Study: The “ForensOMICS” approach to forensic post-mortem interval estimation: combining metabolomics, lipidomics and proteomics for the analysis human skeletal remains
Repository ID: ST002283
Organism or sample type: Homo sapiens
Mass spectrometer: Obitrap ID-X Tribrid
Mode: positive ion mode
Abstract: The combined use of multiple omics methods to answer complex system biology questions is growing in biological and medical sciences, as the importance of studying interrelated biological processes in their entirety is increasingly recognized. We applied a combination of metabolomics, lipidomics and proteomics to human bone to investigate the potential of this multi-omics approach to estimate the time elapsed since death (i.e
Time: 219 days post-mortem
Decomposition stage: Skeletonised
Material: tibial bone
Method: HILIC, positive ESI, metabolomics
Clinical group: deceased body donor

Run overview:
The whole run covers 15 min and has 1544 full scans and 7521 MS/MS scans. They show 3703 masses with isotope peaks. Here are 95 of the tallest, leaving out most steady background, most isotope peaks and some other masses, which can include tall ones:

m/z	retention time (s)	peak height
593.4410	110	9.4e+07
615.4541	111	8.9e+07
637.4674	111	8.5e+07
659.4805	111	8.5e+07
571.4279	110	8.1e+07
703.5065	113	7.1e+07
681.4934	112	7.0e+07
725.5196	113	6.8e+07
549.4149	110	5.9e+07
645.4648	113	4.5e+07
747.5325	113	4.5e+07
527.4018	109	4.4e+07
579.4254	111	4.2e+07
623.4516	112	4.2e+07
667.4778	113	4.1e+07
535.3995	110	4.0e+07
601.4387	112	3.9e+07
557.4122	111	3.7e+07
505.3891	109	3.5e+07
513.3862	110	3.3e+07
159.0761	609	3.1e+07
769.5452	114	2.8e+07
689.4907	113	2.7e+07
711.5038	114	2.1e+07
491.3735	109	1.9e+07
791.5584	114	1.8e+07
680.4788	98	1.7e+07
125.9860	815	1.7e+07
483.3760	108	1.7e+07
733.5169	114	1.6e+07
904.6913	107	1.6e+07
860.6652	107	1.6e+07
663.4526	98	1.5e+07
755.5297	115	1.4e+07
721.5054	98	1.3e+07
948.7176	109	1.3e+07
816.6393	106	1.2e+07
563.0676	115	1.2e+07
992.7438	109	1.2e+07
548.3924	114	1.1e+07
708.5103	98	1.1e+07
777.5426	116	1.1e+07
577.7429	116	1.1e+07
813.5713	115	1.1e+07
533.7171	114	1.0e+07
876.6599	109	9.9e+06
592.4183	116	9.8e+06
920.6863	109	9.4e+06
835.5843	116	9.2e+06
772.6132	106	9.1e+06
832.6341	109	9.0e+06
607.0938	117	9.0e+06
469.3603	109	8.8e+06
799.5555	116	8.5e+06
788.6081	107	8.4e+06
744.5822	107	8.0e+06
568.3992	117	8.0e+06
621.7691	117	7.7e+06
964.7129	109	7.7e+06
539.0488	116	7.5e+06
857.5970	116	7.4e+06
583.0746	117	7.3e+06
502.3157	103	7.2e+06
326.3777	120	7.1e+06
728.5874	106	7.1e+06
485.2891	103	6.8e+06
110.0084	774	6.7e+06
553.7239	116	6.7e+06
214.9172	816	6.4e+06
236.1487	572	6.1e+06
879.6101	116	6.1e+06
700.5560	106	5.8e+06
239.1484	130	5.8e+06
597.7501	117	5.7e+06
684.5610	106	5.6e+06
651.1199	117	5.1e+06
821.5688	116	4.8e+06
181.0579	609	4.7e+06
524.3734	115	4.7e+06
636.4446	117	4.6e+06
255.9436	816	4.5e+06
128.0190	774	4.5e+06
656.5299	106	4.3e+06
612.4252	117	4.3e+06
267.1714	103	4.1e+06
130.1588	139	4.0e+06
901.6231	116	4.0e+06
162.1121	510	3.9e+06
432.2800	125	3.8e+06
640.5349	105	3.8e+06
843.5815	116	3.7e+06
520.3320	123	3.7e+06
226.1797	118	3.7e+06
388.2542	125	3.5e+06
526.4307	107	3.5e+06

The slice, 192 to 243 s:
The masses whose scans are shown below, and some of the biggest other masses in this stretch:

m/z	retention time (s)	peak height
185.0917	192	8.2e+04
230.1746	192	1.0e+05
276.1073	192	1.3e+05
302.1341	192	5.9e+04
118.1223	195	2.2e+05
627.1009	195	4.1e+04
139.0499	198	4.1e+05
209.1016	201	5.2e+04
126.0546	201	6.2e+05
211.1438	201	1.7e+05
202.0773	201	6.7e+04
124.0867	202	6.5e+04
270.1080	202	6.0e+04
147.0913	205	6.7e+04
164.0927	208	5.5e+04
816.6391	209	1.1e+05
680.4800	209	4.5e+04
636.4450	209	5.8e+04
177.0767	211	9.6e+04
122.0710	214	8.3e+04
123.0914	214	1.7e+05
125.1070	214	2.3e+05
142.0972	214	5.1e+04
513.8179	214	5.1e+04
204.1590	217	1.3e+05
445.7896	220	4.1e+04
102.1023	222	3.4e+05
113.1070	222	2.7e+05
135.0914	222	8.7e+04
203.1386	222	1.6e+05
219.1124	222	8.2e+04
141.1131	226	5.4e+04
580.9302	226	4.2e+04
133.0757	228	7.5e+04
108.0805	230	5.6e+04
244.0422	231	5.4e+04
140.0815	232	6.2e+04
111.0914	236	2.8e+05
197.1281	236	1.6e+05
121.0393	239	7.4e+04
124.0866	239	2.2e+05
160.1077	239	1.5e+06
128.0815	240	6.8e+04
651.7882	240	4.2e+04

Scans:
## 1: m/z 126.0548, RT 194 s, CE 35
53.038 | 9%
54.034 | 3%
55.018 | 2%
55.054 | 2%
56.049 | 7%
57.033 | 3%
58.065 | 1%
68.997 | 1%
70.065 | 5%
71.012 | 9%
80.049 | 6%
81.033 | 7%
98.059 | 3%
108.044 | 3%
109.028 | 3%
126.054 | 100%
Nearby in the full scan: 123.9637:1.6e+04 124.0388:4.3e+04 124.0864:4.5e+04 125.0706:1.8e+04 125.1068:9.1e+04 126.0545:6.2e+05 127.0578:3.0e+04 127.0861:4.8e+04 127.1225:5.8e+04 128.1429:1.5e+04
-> Ion formula C6H8NO2+; adduct and structure open.
Assigned peaks: m/z 126.054 precursor; m/z 109.028 C6H5O2+ loss of NH3; m/z 108.044 C6H6NO+ loss of H2O; m/z 98.059 C5H8NO+ loss of CO; m/z 81.033 C5H5O+ loss of CH3NO; m/z 80.049 C5H6N+ loss of CH2O2; m/z 71.012 C3H3O2+ loss of C3H5N; m/z 70.065 C4H8N+ loss of C2O2; m/z 68.997 C3HO2+ loss of C3H7N; m/z 57.033 C3H5O+ loss of C3H3NO; m/z 56.049 C3H6N+ loss of C3H2O2; m/z 55.054 C4H7+ loss of C2HNO2; m/z 55.018 C3H3O+ loss of C3H5NO; m/z 54.034 C3H4N+ loss of C3H4O2; m/z 53.038 C4H5+ loss of C2H3NO2

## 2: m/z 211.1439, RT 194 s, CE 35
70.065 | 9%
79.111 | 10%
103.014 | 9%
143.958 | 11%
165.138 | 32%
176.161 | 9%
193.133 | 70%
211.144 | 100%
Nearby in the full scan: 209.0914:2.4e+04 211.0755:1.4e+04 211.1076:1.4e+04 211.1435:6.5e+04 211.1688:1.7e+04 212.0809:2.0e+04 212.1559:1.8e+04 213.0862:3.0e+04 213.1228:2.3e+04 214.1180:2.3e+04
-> Ion formula C11H19N2O2+; adduct and structure open.
Assigned peaks: m/z 211.144 precursor; m/z 193.133 C11H17N2O+ loss of H2O; m/z 165.138 C10H17N2+ loss of CH2O2; m/z 70.065 C4H8N+
Ranked candidates for C11H18N2O2 [M+H]+: 8-(1H-imidazol-5-yl)octanoic acid, O=C(O)CCCCCCCc1cnc[nH]1 0.22; Cyclo(proline-leucine), CC(C)CC1NC(=O)C2CCCN2C1=O 0.07; not listed 0.71

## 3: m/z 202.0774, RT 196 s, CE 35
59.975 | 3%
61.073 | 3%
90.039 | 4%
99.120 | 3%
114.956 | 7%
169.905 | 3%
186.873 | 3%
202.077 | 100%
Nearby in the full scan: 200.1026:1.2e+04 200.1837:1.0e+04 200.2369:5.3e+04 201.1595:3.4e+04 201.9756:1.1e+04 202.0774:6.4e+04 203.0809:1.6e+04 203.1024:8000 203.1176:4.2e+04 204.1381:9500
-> Likely inorganic or metal-containing ion. A better scan would help confirm this.

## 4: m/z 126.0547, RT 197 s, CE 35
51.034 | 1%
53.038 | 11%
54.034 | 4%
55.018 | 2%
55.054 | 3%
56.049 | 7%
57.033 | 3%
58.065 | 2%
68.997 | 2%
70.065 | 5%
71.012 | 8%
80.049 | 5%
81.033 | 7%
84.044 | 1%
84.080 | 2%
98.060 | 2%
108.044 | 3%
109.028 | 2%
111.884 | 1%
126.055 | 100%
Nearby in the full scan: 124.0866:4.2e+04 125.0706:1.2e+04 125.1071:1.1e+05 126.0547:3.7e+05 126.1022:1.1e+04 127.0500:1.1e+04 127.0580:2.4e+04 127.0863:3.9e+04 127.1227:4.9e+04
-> Ion formula C6H8NO2+; adduct and structure open.
Assigned peaks: m/z 126.055 precursor; m/z 109.028 C6H5O2+ loss of NH3; m/z 108.044 C6H6NO+ loss of H2O; m/z 98.060 C5H8NO+ loss of CO; m/z 84.044 C4H6NO+ loss of C2H2O; m/z 81.033 C5H5O+ loss of CH3NO; m/z 80.049 C5H6N+ loss of CH2O2; m/z 71.012 C3H3O2+ loss of C3H5N; m/z 70.065 C4H8N+ loss of C2O2; m/z 68.997 C3HO2+ loss of C3H7N; m/z 57.033 C3H5O+ loss of C3H3NO; m/z 56.049 C3H6N+ loss of C3H2O2; m/z 55.054 C4H7+ loss of C2HNO2; m/z 55.018 C3H3O+ loss of C3H5NO; m/z 54.034 C3H4N+ loss of C3H4O2; m/z 53.038 C4H5+ loss of C2H3NO2

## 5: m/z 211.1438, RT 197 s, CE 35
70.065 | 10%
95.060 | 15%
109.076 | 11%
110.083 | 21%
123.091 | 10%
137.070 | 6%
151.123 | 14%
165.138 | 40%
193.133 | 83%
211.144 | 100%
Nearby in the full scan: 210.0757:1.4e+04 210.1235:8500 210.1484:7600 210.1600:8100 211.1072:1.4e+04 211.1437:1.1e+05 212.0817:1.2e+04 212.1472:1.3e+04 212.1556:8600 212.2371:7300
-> Likely formula C11H18N2O2 ([M+H]+, ion C11H19N2O2+).
Assigned peaks: m/z 211.144 precursor; m/z 193.133 C11H17N2O+ loss of H2O; m/z 165.138 C10H17N2+ loss of CH2O2; m/z 151.123 C9H15N2+ loss of C2H4O2; m/z 137.070 C7H9N2O+ loss of C4H10O; m/z 123.091 C7H11N2+ loss of C4H8O2; m/z 109.076 C6H9N2+; m/z 95.060 C5H7N2+; m/z 70.065 C4H8N+

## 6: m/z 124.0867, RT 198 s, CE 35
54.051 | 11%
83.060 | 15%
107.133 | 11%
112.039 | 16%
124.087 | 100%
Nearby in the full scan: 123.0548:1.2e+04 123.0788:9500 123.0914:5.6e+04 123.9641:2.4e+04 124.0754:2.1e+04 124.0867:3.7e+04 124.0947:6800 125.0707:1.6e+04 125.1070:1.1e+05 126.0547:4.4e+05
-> Tentative composition C6H10N3+. The spectrum may be mixed.

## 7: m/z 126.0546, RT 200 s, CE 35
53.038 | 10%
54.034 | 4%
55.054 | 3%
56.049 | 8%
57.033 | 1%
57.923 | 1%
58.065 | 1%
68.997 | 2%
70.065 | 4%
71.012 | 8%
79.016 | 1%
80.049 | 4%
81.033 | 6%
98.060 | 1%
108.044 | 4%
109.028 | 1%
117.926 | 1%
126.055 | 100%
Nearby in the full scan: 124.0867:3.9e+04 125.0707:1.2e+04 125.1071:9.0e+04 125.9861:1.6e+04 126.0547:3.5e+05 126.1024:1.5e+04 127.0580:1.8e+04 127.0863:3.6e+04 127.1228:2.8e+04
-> Ion formula C6H8NO2+; adduct and structure open.
Assigned peaks: m/z 126.055 precursor; m/z 109.028 C6H5O2+ loss of NH3; m/z 108.044 C6H6NO+ loss of H2O; m/z 98.060 C5H8NO+ loss of CO; m/z 81.033 C5H5O+ loss of CH3NO; m/z 80.049 C5H6N+ loss of CH2O2; m/z 71.012 C3H3O2+ loss of C3H5N; m/z 70.065 C4H8N+ loss of C2O2; m/z 68.997 C3HO2+ loss of C3H7N; m/z 57.033 C3H5O+ loss of C3H3NO; m/z 56.049 C3H6N+ loss of C3H2O2; m/z 55.054 C4H7+ loss of C2HNO2; m/z 54.034 C3H4N+ loss of C3H4O2; m/z 53.038 C4H5+ loss of C2H3NO2

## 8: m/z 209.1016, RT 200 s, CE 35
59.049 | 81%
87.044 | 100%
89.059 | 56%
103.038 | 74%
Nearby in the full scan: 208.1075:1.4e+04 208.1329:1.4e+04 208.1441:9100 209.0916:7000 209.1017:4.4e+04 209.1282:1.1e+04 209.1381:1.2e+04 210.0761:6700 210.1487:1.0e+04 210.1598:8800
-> Ion formula C8H17O6+; adduct and structure open.
Assigned peaks: m/z 103.038 C4H7O3+; m/z 89.059 C4H9O2+; m/z 87.044 C4H7O2+; m/z 59.049 C3H7O+

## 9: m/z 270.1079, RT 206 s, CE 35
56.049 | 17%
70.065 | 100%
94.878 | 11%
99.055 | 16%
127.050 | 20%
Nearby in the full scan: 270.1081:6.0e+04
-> Ion formula C11H16N3O5+; adduct and structure open.
Assigned peaks: m/z 127.050 C5H7N2O2+; m/z 99.055 C4H7N2O+; m/z 70.065 C4H8N+; m/z 56.049 C3H6N+

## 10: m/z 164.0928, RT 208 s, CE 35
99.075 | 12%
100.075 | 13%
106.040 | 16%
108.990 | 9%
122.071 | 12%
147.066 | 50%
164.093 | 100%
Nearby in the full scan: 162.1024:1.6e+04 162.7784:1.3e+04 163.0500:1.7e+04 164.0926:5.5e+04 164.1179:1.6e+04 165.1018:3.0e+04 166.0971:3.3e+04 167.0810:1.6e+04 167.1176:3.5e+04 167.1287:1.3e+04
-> Likely formula C7H9N5 ([M+H]+, ion C7H10N5+).
Assigned peaks: m/z 164.093 precursor; m/z 147.066 C7H7N4+ loss of NH3; m/z 122.071 C6H8N3+ loss of CH2N2; m/z 106.040 C5H4N3+ loss of C2H6N2
Ranked candidates for C7H9N5 [M+H]+: 2,9-dimethylpurin-6-amine, Cc1nc(N)c2ncn(C)c2n1 0.08; 1,6-dimethylpyrazolo[3,4-d]pyrimidin-4-amine, Cc1nc(N)c2cnn(C)c2n1 0.05; not listed 0.87

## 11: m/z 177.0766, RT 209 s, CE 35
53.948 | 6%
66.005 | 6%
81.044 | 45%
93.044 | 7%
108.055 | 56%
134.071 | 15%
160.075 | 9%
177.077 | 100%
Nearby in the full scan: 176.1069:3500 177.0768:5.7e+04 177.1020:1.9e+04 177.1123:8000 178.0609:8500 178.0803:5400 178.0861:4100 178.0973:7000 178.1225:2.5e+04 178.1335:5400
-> Ion formula C8H9N4O+; adduct and structure open.
Assigned peaks: m/z 177.077 precursor; m/z 134.071 C7H8N3+ loss of HNCO; m/z 108.055 C5H6N3+ loss of C3H3NO; m/z 93.044 C5H5N2+ loss of C3H4N2O; m/z 81.044 C4H5N2+ loss of C4H4N2O

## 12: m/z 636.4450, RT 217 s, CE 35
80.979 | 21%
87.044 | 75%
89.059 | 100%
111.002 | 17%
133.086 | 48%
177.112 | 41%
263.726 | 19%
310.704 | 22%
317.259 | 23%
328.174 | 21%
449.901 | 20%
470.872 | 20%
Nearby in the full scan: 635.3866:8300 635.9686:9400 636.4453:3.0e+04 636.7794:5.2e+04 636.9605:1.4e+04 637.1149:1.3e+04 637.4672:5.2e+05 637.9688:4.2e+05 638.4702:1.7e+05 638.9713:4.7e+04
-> No formula scored well. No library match. The spectrum may be mixed.

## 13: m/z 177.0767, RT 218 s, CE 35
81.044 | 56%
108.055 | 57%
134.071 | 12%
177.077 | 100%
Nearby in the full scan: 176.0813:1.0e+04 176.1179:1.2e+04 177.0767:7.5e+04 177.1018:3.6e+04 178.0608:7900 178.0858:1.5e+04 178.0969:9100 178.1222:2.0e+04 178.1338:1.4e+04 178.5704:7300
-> Ion formula C8H9N4O+; adduct and structure open.
Assigned peaks: m/z 177.077 precursor; m/z 134.071 C7H8N3+ loss of HNCO; m/z 108.055 C5H6N3+ loss of C3H3NO; m/z 81.044 C4H5N2+ loss of C4H4N2O

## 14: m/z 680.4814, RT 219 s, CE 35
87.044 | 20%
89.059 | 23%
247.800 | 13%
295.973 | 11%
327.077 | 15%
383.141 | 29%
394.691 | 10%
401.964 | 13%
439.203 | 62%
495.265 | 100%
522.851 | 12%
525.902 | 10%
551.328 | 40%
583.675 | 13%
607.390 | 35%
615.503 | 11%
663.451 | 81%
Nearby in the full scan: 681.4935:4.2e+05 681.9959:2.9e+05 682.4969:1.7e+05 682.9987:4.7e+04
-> Likely formula C42H63O4P ([M+NH4]+, ion C42H67NO4P+).
Assigned peaks: m/z 663.451 C42H64O4P+ loss of NH3; m/z 607.390 C38H56O4P+ loss of C4H11N; m/z 551.328 C34H48O4P+; m/z 495.265 C30H40O4P+; m/z 439.203 C26H32O4P+; m/z 327.077 C18H16O4P+

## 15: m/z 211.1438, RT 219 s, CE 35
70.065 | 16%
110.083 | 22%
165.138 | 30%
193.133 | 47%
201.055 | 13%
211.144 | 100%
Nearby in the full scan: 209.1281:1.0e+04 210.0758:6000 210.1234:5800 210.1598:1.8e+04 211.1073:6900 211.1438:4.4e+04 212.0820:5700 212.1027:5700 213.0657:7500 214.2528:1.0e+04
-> Ion formula C11H19N2O2+; adduct and structure open.
Assigned peaks: m/z 211.144 precursor; m/z 193.133 C11H17N2O+ loss of H2O; m/z 165.138 C10H17N2+ loss of CH2O2; m/z 70.065 C4H8N+

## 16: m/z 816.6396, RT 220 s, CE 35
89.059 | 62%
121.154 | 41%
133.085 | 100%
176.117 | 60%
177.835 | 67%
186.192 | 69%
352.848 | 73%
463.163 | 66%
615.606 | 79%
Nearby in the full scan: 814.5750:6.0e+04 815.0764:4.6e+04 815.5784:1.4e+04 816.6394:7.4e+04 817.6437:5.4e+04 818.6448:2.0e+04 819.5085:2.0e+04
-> Tentative composition C42H90NO13+. Some main peaks are unassigned, so the spectrum may be mixed.

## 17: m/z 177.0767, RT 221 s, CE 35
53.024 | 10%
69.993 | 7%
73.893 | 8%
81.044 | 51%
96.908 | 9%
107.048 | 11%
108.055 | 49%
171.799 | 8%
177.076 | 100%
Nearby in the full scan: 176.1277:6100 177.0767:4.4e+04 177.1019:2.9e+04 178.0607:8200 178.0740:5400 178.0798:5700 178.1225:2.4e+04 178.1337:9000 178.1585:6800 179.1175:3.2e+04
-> Likely formula C8H8N4O ([M+H]+, ion C8H9N4O+).
Assigned peaks: m/z 177.076 precursor; m/z 108.055 C5H6N3+ loss of C3H3NO; m/z 81.044 C4H5N2+ loss of C4H4N2O

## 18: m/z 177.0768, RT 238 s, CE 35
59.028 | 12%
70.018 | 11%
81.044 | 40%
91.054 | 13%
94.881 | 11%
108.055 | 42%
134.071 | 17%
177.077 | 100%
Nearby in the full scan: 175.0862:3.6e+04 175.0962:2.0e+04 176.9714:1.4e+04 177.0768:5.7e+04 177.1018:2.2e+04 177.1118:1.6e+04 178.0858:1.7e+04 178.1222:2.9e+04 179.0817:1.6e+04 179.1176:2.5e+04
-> Ion formula C8H9N4O+; adduct and structure open.
Assigned peaks: m/z 177.077 precursor; m/z 134.071 C7H8N3+ loss of HNCO; m/z 108.055 C5H6N3+ loss of C3H3NO; m/z 81.044 C4H5N2+ loss of C4H4N2O

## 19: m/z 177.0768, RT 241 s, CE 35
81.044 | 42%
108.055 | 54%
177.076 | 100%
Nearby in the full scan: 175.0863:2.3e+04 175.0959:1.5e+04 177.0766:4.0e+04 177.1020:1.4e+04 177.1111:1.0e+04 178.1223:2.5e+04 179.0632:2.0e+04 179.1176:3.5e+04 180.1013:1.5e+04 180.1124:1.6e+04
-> Ion formula C8H9N4O+; adduct and structure open.
Assigned peaks: m/z 177.076 precursor; m/z 108.055 C5H6N3+ loss of C3H3NO; m/z 81.044 C4H5N2+ loss of C4H4N2O

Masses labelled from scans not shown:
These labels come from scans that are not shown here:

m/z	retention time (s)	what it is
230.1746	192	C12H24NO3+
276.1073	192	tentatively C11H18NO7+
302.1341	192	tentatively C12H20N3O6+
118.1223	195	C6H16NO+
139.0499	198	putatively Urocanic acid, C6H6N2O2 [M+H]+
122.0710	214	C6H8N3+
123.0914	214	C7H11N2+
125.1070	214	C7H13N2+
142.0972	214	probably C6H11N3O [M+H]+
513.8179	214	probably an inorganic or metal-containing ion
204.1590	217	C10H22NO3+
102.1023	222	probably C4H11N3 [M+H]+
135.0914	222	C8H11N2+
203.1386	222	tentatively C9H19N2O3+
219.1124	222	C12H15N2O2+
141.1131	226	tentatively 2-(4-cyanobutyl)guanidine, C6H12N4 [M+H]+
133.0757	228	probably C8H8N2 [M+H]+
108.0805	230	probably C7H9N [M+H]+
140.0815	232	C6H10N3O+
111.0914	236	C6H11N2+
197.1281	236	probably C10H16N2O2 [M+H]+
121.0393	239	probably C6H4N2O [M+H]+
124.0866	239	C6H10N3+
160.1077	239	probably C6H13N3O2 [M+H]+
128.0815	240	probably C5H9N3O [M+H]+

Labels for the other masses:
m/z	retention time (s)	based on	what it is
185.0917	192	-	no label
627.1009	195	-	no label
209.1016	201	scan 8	C8H17O6+
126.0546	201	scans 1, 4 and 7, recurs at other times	C6H8NO2+ (perhaps background, or a peak's tail)
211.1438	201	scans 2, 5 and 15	probably C11H18N2O2 [M+H]+
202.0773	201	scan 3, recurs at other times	probably an inorganic or metal-containing ion (perhaps background, or a peak's tail)
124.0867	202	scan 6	tentatively C6H10N3+ (the spectrum may be mixed)
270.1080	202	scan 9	C11H16N3O5+
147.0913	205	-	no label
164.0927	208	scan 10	probably C7H9N5 [M+H]+
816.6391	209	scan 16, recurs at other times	tentatively C42H90NO13+ (the spectrum may be mixed) (perhaps background, or a peak's tail)
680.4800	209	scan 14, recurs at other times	probably C42H63O4P [M+NH4]+ (perhaps background, or a peak's tail)
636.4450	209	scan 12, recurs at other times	no label (perhaps background, or a peak's tail)
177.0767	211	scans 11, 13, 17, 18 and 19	probably C8H8N4O [M+H]+
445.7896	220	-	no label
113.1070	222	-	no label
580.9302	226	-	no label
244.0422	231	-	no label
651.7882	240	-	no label